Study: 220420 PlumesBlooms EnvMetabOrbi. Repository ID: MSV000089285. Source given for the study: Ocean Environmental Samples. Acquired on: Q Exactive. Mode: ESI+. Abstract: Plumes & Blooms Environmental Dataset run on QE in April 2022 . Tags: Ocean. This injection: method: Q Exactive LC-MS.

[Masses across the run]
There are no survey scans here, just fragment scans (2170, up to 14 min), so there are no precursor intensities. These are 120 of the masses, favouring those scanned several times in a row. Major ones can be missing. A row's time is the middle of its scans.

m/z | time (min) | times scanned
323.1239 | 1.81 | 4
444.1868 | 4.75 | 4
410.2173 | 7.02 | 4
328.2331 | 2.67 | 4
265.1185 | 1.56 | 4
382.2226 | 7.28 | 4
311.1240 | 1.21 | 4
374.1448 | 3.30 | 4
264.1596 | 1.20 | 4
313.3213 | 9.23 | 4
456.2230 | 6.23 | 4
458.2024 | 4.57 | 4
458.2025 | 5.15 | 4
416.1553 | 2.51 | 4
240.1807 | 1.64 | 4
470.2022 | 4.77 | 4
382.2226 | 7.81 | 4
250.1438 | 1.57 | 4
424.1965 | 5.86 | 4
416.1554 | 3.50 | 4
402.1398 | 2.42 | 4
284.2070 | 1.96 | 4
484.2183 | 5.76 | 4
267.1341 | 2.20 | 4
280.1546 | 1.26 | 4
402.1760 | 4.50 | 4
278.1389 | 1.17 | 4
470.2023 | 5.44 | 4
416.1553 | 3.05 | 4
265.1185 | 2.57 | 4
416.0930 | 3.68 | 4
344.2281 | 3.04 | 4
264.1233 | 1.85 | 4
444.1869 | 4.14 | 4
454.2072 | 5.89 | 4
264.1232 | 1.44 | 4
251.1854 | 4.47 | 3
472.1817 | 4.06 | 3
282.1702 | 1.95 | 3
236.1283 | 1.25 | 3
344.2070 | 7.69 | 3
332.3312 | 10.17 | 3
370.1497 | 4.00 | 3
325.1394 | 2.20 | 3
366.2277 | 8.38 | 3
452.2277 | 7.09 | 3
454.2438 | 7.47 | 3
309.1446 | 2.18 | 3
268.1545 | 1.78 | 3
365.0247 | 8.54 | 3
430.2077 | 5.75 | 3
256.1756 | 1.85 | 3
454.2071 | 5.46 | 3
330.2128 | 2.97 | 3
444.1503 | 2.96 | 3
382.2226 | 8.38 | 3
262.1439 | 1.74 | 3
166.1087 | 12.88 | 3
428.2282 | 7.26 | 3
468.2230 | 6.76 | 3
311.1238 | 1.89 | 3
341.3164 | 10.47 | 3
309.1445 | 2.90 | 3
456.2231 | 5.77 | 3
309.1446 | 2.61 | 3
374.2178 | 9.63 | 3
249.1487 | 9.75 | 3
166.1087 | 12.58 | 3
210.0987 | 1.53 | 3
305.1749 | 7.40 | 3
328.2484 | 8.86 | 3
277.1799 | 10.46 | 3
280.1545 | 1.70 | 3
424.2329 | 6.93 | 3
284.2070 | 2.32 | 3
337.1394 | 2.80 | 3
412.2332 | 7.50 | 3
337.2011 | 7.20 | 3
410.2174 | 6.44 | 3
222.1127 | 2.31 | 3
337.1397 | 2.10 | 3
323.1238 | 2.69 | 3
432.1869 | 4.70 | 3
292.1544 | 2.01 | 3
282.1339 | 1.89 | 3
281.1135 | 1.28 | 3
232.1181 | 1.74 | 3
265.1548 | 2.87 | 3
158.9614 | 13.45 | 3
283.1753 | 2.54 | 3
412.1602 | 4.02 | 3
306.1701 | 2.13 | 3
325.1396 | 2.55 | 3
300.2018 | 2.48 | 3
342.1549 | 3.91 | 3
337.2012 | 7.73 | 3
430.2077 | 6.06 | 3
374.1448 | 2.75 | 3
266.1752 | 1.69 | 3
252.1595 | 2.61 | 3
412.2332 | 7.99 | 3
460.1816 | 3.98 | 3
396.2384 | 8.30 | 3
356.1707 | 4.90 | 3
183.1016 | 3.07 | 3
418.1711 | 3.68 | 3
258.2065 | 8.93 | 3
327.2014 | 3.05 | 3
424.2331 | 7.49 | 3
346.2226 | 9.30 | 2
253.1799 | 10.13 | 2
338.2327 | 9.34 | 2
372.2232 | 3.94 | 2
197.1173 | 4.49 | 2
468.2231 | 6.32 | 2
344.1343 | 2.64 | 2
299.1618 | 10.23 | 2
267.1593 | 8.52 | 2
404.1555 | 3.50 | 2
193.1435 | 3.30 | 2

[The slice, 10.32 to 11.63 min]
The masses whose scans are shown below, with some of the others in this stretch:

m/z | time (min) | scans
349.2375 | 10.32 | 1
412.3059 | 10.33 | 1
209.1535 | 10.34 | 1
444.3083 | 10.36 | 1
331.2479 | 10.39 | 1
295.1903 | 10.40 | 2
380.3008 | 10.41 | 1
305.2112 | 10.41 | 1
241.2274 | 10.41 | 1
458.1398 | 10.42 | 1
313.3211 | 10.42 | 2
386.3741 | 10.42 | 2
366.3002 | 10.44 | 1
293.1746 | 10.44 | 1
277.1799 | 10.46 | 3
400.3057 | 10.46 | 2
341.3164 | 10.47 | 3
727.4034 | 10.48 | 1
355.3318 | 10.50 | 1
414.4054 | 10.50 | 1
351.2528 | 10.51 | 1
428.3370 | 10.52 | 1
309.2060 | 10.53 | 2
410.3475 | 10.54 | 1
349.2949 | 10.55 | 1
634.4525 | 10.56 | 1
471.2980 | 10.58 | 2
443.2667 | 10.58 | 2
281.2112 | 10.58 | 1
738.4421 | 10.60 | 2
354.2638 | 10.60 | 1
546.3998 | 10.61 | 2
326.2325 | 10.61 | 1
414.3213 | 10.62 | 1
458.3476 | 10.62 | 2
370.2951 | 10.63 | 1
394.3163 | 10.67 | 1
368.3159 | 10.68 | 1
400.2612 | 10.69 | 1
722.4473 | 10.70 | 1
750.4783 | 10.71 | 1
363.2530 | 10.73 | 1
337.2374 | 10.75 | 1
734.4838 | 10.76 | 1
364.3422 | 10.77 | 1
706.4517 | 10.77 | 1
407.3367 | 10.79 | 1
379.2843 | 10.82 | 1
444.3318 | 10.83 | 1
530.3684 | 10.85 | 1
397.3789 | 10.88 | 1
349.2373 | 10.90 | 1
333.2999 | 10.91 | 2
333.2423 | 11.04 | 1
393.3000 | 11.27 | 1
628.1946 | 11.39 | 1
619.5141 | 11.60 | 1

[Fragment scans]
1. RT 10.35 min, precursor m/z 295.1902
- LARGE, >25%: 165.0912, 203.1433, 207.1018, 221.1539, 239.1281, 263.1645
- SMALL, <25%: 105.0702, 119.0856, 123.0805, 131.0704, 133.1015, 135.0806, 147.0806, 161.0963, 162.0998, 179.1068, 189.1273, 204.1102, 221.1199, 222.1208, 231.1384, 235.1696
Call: Likely formula C17H26O4 ([M+H]+, ion C17H27O4+). (p = 0.89).
Fragment ions:
  119.0856 C9H11+
  123.0805 C8H11O+
  131.0704 C6H11O3+
  147.0806 C10H11O+
  161.0963 C11H13O+
  165.0912 C10H13O2+
  179.1068 C11H15O2+
  189.1273 C13H17O+
  203.1433 C14H19O+ loss of C3H8O3
  207.1018 C12H15O3+ loss of C5H12O
  221.1539 C14H21O2+ loss of C3H6O2
  231.1384 C15H19O2+
  235.1696 C15H23O2+ loss of C2H4O2
  239.1281 C13H19O4+ loss of C4H8
  263.1645 C16H23O3+ loss of CH4O

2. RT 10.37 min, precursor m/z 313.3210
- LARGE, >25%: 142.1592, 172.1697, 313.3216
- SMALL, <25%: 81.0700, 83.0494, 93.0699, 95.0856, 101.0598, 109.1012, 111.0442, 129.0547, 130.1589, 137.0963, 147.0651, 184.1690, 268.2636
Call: Likely formula C19H40N2O ([M+H]+, ion C19H41N2O+). (p = 0.97).
Fragment ions:
  142.1592 C9H20N+
  172.1697 C10H22NO+
  268.2636 C17H34NO+ loss of C2H7N
  313.3216 precursor
Ranked candidates for C19H40N2O [M+H]+:
  CCCCCCCCNCCC(=O)NCCCCCCCC (in silico) (10%)
  none of these (90%)

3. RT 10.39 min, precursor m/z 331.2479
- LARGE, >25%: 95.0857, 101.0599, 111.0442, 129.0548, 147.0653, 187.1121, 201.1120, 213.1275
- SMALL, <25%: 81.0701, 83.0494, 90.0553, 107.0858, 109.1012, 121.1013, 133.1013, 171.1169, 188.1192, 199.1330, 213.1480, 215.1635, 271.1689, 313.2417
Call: Likely formula C18H34O5 ([M+H]+, ion C18H35O5+). (p = 0.95).
Fragment ions:
  81.0701 C6H9+
  83.0494 C5H7O+
  95.0857 C7H11+
  101.0599 C5H9O2+
  107.0858 C8H11+
  109.1012 C8H13+
  111.0442 C6H7O2+
  121.1013 C9H13+
  129.0548 C6H9O3+
  133.1013 C10H13+
  147.0653 C6H11O4+
  171.1169 C13H15+
  199.1330 C11H19O3+
  201.1120 C10H17O4+
  213.1480 C12H21O3+
  215.1635 C12H23O3+

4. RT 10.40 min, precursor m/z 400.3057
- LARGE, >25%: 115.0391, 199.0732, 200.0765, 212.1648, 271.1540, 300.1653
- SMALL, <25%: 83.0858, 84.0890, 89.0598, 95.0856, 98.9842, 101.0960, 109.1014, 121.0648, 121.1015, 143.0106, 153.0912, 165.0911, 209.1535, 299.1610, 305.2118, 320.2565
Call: Composition C22H42NO5+; not identified further. (p = 0.92).
Fragment ions:
  83.0858 C6H11+
  95.0856 C7H11+
  101.0960 C6H13O+
  109.1014 C8H13+
  115.0391 C5H7O3+
  121.0648 C8H9O+
  121.1015 C9H13+
  153.0912 C9H13O2+
  165.0911 C10H13O2+
  209.1535 C13H21O2+
  212.1648 C12H22NO2+
  271.1540 C14H23O5+
  305.2118 C19H29O3+

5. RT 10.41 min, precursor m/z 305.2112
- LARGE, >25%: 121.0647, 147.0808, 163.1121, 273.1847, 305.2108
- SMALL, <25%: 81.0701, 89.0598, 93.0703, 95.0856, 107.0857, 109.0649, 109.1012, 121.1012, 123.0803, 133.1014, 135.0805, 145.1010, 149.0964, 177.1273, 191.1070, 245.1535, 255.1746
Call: Composition C19H29O3+; not identified further. (p = 1.00).
Fragment ions:
  81.0701 C6H9+
  93.0703 C7H9+
  95.0856 C7H11+
  107.0857 C8H11+
  109.0649 C7H9O+
  109.1012 C8H13+
  121.0647 C8H9O+
  121.1012 C9H13+
  123.0803 C8H11O+
  133.1014 C10H13+
  135.0805 C9H11O+
  145.1010 C11H13+
  147.0808 C10H11O+
  149.0964 C10H13O+
  163.1121 C11H15O+
  177.1273 C12H17O+
  191.1070 C12H15O2+
  245.1535 C16H21O2+ loss of C3H8O
  255.1746 C18H23O+
  273.1847 C18H25O2+ loss of CH4O
  305.2108 precursor

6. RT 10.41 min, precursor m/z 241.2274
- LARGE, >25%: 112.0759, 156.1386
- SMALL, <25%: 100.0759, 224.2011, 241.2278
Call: Composition C14H29N2O+; not identified further. (p = 0.99).
Fragment ions:
  112.0759 C6H10NO+
  156.1386 C9H18NO+ loss of C5H11N
  241.2278 precursor
Ranked candidates for C14H28N2O [M+H]+:
  N,N-dibutylpiperidine-1-carboxamide, CCCCN(CCCC)C(=O)N1CCCCC1 (30%)
  none of these (70%)

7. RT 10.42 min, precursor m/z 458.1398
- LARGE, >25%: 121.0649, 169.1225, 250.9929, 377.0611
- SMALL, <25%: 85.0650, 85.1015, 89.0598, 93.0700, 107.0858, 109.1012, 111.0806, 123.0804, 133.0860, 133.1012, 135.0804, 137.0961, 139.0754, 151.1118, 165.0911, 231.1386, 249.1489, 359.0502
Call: Fragments with one fitting formula: 169.1225 C10H17O2+, 151.1118 C10H15O+, 137.0961 C9H13O+, 135.0804 C9H11O+, 133.1012 C10H13+, 133.0860 C6H13O3+, 123.0804 C8H11O+, 121.0649 C8H9O+, 111.0806 C7H11O+, 109.1012 C8H13+, 107.0858 C8H11+, 93.0700 C7H9+, 89.0598 C4H9O2+, 85.1015 C6H13+, 85.0650 C5H9O+.

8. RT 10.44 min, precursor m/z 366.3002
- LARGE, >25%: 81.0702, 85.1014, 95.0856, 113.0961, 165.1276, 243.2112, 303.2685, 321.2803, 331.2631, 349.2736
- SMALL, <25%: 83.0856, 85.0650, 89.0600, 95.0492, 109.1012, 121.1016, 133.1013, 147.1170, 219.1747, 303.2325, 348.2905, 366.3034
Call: Composition C22H40NO3+; not identified further. (p = 1.00).
Fragment ions:
  81.0702 C6H9+
  83.0856 C6H11+
  85.0650 C5H9O+
  85.1014 C6H13+
  95.0492 C6H7O+
  95.0856 C7H11+
  109.1012 C8H13+
  113.0961 C7H13O+
  121.1016 C9H13+
  133.1013 C10H13+
  147.1170 C11H15+
  165.1276 C11H17O+
  219.1747 C15H23O+
  303.2325 C20H31O2+
  303.2685 C21H35O+ loss of CH5NO2
  331.2631 C22H35O2+ loss of H2O + NH3
  348.2905 C22H38NO2+ loss of H2O
  349.2736 C22H37O3+ loss of NH3
  366.3034 precursor

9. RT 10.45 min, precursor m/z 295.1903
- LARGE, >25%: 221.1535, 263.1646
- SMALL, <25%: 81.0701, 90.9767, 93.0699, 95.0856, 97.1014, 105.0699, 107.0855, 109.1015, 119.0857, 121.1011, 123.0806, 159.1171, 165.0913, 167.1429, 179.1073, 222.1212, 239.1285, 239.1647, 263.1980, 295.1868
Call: Likely formula C17H26O4 ([M+H]+, ion C17H27O4+). (p = 0.89).
Fragment ions:
  93.0699 C7H9+
  95.0856 C7H11+
  107.0855 C8H11+
  109.1015 C8H13+
  121.1011 C9H13+
  123.0806 C8H11O+
  159.1171 C12H15+
  165.0913 C10H13O2+
  167.1429 C11H19O+
  221.1535 C14H21O2+ loss of C3H6O2
  239.1285 C13H19O4+ loss of C4H8
  239.1647 C14H23O3+ loss of C3H4O
  263.1646 C16H23O3+ loss of CH4O

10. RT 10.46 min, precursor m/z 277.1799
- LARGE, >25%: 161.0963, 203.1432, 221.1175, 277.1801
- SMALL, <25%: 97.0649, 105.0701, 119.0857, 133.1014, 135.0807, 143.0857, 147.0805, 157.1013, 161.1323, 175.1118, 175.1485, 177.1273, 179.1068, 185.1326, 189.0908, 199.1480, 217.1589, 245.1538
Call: Composition C17H25O3+; not identified further. (p = 1.00).
Fragment ions:
  97.0649 C6H9O+
  119.0857 C9H11+
  133.1014 C10H13+
  135.0807 C9H11O+
  143.0857 C11H11+
  147.0805 C10H11O+
  161.0963 C11H13O+
  175.1118 C12H15O+
  179.1068 C11H15O2+ loss of C6H10O
  203.1432 C14H19O+ loss of C3H6O2
  217.1589 C15H21O+ loss of C2H4O2
  221.1175 C13H17O3+ loss of C4H8
  245.1538 C16H21O2+ loss of CH4O
  277.1801 precursor

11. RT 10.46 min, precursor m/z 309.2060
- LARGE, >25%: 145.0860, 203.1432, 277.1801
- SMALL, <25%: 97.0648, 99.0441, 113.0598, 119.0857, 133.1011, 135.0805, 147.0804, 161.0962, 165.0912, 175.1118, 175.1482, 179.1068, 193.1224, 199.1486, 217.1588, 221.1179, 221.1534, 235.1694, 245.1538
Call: Composition C18H29O4+; not identified further. (p = 0.97).
Fragment ions:
  113.0598 C6H9O2+
  145.0860 C7H13O3+
  161.0962 C11H13O+
  179.1068 C11H15O2+
  193.1224 C12H17O2+
  203.1432 C14H19O+
  217.1588 C15H21O+ loss of C3H8O3
  221.1179 C13H17O3+ loss of C5H12O
  221.1534 C14H21O2+ loss of C4H8O2
  235.1694 C15H23O2+ loss of C3H6O2
  245.1538 C16H21O2+
  277.1801 C17H25O3+ loss of CH4O

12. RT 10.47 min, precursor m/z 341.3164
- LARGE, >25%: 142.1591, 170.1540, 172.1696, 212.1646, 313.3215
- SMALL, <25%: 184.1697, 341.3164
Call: Composition C20H41N2O2+; not identified further. (p = 1.00).
Fragment ions:
  142.1591 C9H20N+
  170.1540 C10H20NO+
  172.1696 C10H22NO+
  184.1697 C11H22NO+
  212.1646 C12H22NO2+
  313.3215 C19H41N2O+ loss of CO
  341.3164 precursor

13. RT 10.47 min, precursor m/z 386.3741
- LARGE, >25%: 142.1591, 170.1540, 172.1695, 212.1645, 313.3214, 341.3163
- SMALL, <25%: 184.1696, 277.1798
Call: Best ion formula, uncertain: C22H48N3O2+. (p = 0.85).
Fragment ions:
  142.1591 C9H20N+
  170.1540 C10H20NO+
  172.1695 C10H22NO+
  212.1645 C12H22NO2+
  313.3214 C19H41N2O+ loss of C3H7NO
  341.3163 C20H41N2O2+ loss of C2H7N

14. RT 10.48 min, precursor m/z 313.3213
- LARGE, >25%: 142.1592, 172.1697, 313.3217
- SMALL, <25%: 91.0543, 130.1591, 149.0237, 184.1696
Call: Likely formula C19H40N2O ([M+H]+, ion C19H41N2O+). (p = 1.00). Class: Carboxylic acids and derivatives.
Fragment ions:
  91.0543 C7H7+
  142.1592 C9H20N+
  172.1697 C10H22NO+
  313.3217 precursor
Ranked candidates for C19H40N2O [M+H]+:
  CCCCCCCCNCCC(=O)NCCCCCCCC (in silico) (10%)
  none of these (90%)

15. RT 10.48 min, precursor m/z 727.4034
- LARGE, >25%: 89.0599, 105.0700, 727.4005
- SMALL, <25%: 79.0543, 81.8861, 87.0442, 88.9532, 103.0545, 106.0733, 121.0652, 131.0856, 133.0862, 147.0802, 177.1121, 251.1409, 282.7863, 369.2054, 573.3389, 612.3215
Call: Likely formula C39H60O11 ([M+Na]+, ion C39H60NaO11+). This scan alone may not settle the call. (p = 0.76).
Fragment ions:
  87.0442 C4H7O2+
  103.0545 C8H7+
  105.0700 C8H9+
  121.0652 C8H9O+
  147.0802 C10H11O+
  251.1409 C16H20NaO+
  369.2054 C23H29O4+
  573.3389 C31H50NaO8+
  727.4005 precursor

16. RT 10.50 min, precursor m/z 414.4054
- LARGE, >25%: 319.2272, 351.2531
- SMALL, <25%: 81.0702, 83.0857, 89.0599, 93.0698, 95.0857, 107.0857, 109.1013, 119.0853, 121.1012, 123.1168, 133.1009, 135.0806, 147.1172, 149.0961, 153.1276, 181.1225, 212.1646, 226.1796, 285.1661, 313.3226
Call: Fragments with one fitting formula: 153.1276 C10H17O+, 149.0961 C10H13O+, 147.1172 C11H15+, 135.0806 C9H11O+, 133.1009 C10H13+, 123.1168 C9H15+, 121.1012 C9H13+, 119.0853 C9H11+, 109.1013 C8H13+, 107.0857 C8H11+, 95.0857 C7H11+, 93.0698 C7H9+, 89.0599 C4H9O2+, 83.0857 C6H11+, 81.0702 C6H9+.

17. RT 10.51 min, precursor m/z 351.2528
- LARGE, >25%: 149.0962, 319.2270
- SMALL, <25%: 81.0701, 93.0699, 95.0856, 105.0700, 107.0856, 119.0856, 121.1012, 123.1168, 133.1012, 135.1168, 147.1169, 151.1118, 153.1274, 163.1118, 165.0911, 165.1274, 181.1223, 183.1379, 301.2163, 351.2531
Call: Composition C21H35O4+; not identified further. (p = 1.00).
Fragment ions:
  81.0701 C6H9+
  93.0699 C7H9+
  95.0856 C7H11+
  107.0856 C8H11+
  121.1012 C9H13+
  135.1168 C10H15+
  147.1169 C11H15+
  149.0962 C10H13O+
  151.1118 C10H15O+
  153.1274 C10H17O+
  163.1118 C11H15O+
  165.0911 C10H13O2+
  165.1274 C11H17O+
  181.1223 C11H17O2+
  319.2270 C20H31O3+ loss of CH4O
  351.2531 precursor

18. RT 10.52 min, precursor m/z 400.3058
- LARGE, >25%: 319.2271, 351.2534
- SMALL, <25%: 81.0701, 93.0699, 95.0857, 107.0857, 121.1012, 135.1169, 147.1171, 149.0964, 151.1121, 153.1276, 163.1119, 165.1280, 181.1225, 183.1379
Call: Likely formula C22H38O5 ([M+NH4]+, ion C22H42NO5+). (p = 0.98).
Fragment ions:
  121.1012 C9H13+
  147.1171 C11H15+
  149.0964 C10H13O+
  153.1276 C10H17O+
  181.1225 C11H17O2+
  319.2271 C20H31O3+
  351.2534 C21H35O4+

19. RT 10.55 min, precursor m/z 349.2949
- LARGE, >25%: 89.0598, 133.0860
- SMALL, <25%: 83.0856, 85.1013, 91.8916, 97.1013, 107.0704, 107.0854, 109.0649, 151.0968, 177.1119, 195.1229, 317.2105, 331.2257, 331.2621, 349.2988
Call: Likely formula C19H40O5 ([M+H]+, ion C19H41O5+). (p = 0.97). Class: Organooxygen compounds.
Fragment ions:
  85.1013 C6H13+
  107.0704 C4H11O3+
  151.0968 C6H15O4+
  195.1229 C8H19O5+
  349.2988 precursor

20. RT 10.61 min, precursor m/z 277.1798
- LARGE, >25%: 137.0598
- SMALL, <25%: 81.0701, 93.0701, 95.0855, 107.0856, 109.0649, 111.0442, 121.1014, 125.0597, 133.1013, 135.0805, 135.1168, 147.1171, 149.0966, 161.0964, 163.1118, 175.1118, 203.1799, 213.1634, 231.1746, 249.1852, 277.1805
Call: Composition C17H25O3+; not identified further. (p = 1.00).
Fragment ions:
  81.0701 C6H9+
  109.0649 C7H9O+
  111.0442 C6H7O2+
  121.1014 C9H13+
  133.1013 C10H13+
  135.1168 C10H15+
  137.0598 C8H9O2+
  147.1171 C11H15+
  149.0966 C10H13O+
  161.0964 C11H13O+
  175.1118 C12H15O+
  203.1799 C15H23+ loss of C2H2O3
  231.1746 C16H23O+ loss of CH2O2
  249.1852 C16H25O2+ loss of CO
  277.1805 precursor

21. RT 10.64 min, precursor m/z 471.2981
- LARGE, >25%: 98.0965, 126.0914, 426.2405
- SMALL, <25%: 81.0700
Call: Tentative formulas, best first: C24H44N2O5P+, score 0.14. Neutral losses: C2H7N to 426.2405. Fragments with one fitting formula: 126.0914 C7H12NO+, 98.0965 C6H12N+.

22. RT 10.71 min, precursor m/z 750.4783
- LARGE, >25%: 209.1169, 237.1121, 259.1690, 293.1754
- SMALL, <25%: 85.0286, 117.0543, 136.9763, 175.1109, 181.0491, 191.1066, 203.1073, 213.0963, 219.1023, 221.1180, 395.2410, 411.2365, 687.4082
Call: Fragments with one fitting formula: 117.0543 C5H9O3+, 85.0286 C4H5O2+.

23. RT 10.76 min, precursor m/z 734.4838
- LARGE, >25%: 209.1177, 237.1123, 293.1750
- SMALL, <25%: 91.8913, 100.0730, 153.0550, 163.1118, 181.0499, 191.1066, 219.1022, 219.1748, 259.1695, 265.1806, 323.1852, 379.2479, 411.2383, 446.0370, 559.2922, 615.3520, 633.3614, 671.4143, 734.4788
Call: Tentative formulas, best first: C41H68NO10+, score 0.73. Under C41H68NO10+: fragment formulas: 671.4143 C39H59O9+, 411.2383 C22H35O7+, 379.2479 C22H35O5+, 323.1852 C18H27O5+, 293.1750 C17H25O4+, 259.1695 C17H23O2+, 237.1123 C13H17O4+, 219.1748 C15H23O+, 219.1022 C13H15O3+, 209.1177 C12H17O3+, 191.1066 C12H15O2+, 181.0499 C9H9O4+.

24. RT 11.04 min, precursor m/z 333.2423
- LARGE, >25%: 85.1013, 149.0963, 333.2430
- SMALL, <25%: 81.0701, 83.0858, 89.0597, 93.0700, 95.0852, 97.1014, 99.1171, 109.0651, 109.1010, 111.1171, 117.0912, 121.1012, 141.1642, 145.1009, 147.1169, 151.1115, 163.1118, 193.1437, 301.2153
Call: Composition C21H33O3+; not identified further. (p = 1.00).
Fragment ions:
  81.0701 C6H9+
  83.0858 C6H11+
  85.1013 C6H13+
  93.0700 C7H9+
  109.1010 C8H13+
  111.1171 C8H15+
  117.0912 C6H13O2+
  121.1012 C9H13+
  141.1642 C10H21+
  145.1009 C11H13+
  147.1169 C11H15+
  149.0963 C10H13O+
  151.1115 C10H15O+
  163.1118 C11H15O+
  333.2430 precursor

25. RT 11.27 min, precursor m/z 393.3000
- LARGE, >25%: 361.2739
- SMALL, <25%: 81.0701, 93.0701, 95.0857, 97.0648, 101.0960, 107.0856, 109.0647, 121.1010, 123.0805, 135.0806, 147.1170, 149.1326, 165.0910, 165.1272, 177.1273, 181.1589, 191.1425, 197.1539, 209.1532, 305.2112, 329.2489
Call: Composition C24H41O4+; not identified further. (p = 0.99).
Fragment ions:
  81.0701 C6H9+
  93.0701 C7H9+
  107.0856 C8H11+
  109.0647 C7H9O+
  121.1010 C9H13+
  135.0806 C9H11O+
  147.1170 C11H15+
  165.1272 C11H17O+
  177.1273 C12H17O+
  181.1589 C12H21O+
  191.1425 C13H19O+
  209.1532 C13H21O2+
  361.2739 C23H37O3+ loss of CH4O

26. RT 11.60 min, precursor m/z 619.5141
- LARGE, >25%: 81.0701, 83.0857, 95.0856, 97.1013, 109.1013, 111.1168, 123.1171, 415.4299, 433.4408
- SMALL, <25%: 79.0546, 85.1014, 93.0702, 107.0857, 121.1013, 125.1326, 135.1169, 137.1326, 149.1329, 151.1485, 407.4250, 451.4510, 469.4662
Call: Likely formula C35H70O8 ([M+H]+, ion C35H71O8+). (p = 0.99).
Fragment ions:
  79.0546 C6H7+
  81.0701 C6H9+
  83.0857 C6H11+
  85.1014 C6H13+
  93.0702 C7H9+
  95.0856 C7H11+
  97.1013 C7H13+
  107.0857 C8H11+
  109.1013 C8H13+
  111.1168 C8H15+
  121.1013 C9H13+
  123.1171 C9H15+
  125.1326 C9H17+
  135.1169 C10H15+
  137.1326 C10H17+
  149.1329 C11H17+
  151.1485 C11H19+
  407.4250 C28H55O+
  451.4510 C30H59O2+

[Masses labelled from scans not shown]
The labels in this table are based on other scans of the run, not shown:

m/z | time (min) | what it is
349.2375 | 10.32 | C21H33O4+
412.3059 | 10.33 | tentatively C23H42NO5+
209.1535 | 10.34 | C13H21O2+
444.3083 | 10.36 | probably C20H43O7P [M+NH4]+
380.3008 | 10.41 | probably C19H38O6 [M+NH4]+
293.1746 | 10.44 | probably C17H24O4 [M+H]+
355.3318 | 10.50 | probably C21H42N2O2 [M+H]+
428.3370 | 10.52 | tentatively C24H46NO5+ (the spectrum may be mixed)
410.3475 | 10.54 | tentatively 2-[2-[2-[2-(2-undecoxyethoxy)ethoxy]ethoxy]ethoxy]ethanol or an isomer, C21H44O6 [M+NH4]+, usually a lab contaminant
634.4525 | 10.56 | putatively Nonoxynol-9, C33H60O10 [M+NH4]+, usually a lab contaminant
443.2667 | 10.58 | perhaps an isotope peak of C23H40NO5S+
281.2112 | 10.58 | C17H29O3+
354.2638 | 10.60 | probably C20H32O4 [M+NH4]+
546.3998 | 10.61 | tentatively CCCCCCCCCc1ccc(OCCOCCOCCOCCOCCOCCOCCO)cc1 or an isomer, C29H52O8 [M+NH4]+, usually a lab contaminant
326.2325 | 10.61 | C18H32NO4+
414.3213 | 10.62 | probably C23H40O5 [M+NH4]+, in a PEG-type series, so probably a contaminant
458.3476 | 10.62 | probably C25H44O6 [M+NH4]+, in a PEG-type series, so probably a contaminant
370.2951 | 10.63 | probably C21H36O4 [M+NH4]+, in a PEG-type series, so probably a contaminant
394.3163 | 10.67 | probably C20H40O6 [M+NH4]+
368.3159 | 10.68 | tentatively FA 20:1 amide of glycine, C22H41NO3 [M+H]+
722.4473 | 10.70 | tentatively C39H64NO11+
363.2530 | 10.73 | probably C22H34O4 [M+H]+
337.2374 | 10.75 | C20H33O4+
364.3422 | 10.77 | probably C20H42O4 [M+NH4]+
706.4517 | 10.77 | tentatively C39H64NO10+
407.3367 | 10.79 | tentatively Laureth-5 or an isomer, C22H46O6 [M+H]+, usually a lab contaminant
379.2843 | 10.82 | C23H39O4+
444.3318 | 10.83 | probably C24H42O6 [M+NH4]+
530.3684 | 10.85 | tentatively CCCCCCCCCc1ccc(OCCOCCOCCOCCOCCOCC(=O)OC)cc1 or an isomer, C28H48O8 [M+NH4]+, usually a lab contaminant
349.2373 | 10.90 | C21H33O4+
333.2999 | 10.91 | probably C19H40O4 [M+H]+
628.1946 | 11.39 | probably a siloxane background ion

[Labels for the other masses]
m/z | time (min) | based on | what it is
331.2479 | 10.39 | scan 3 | probably C18H34O5 [M+H]+
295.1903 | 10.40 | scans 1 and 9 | probably C17H26O4 [M+H]+
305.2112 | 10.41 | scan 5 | C19H29O3+
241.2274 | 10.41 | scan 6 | C14H29N2O+
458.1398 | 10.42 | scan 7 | unknown
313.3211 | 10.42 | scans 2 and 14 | probably C19H40N2O [M+H]+
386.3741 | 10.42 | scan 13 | tentatively C22H48N3O2+
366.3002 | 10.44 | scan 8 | C22H40NO3+
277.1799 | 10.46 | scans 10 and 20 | C17H25O3+
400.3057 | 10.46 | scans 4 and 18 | probably C22H38O5 [M+NH4]+
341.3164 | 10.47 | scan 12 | C20H41N2O2+
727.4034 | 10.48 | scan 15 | probably C39H60O11 [M+Na]+
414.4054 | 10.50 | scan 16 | unknown
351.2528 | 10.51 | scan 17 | C21H35O4+
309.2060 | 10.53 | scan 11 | C18H29O4+
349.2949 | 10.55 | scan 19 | probably C19H40O5 [M+H]+
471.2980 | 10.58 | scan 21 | unknown
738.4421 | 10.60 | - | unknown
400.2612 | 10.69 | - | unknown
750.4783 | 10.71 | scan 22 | unknown
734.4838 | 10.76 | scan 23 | unknown
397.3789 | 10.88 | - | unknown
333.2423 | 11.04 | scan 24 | C21H33O3+
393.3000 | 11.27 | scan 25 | C24H41O4+
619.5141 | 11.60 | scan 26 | probably C35H70O8 [M+H]+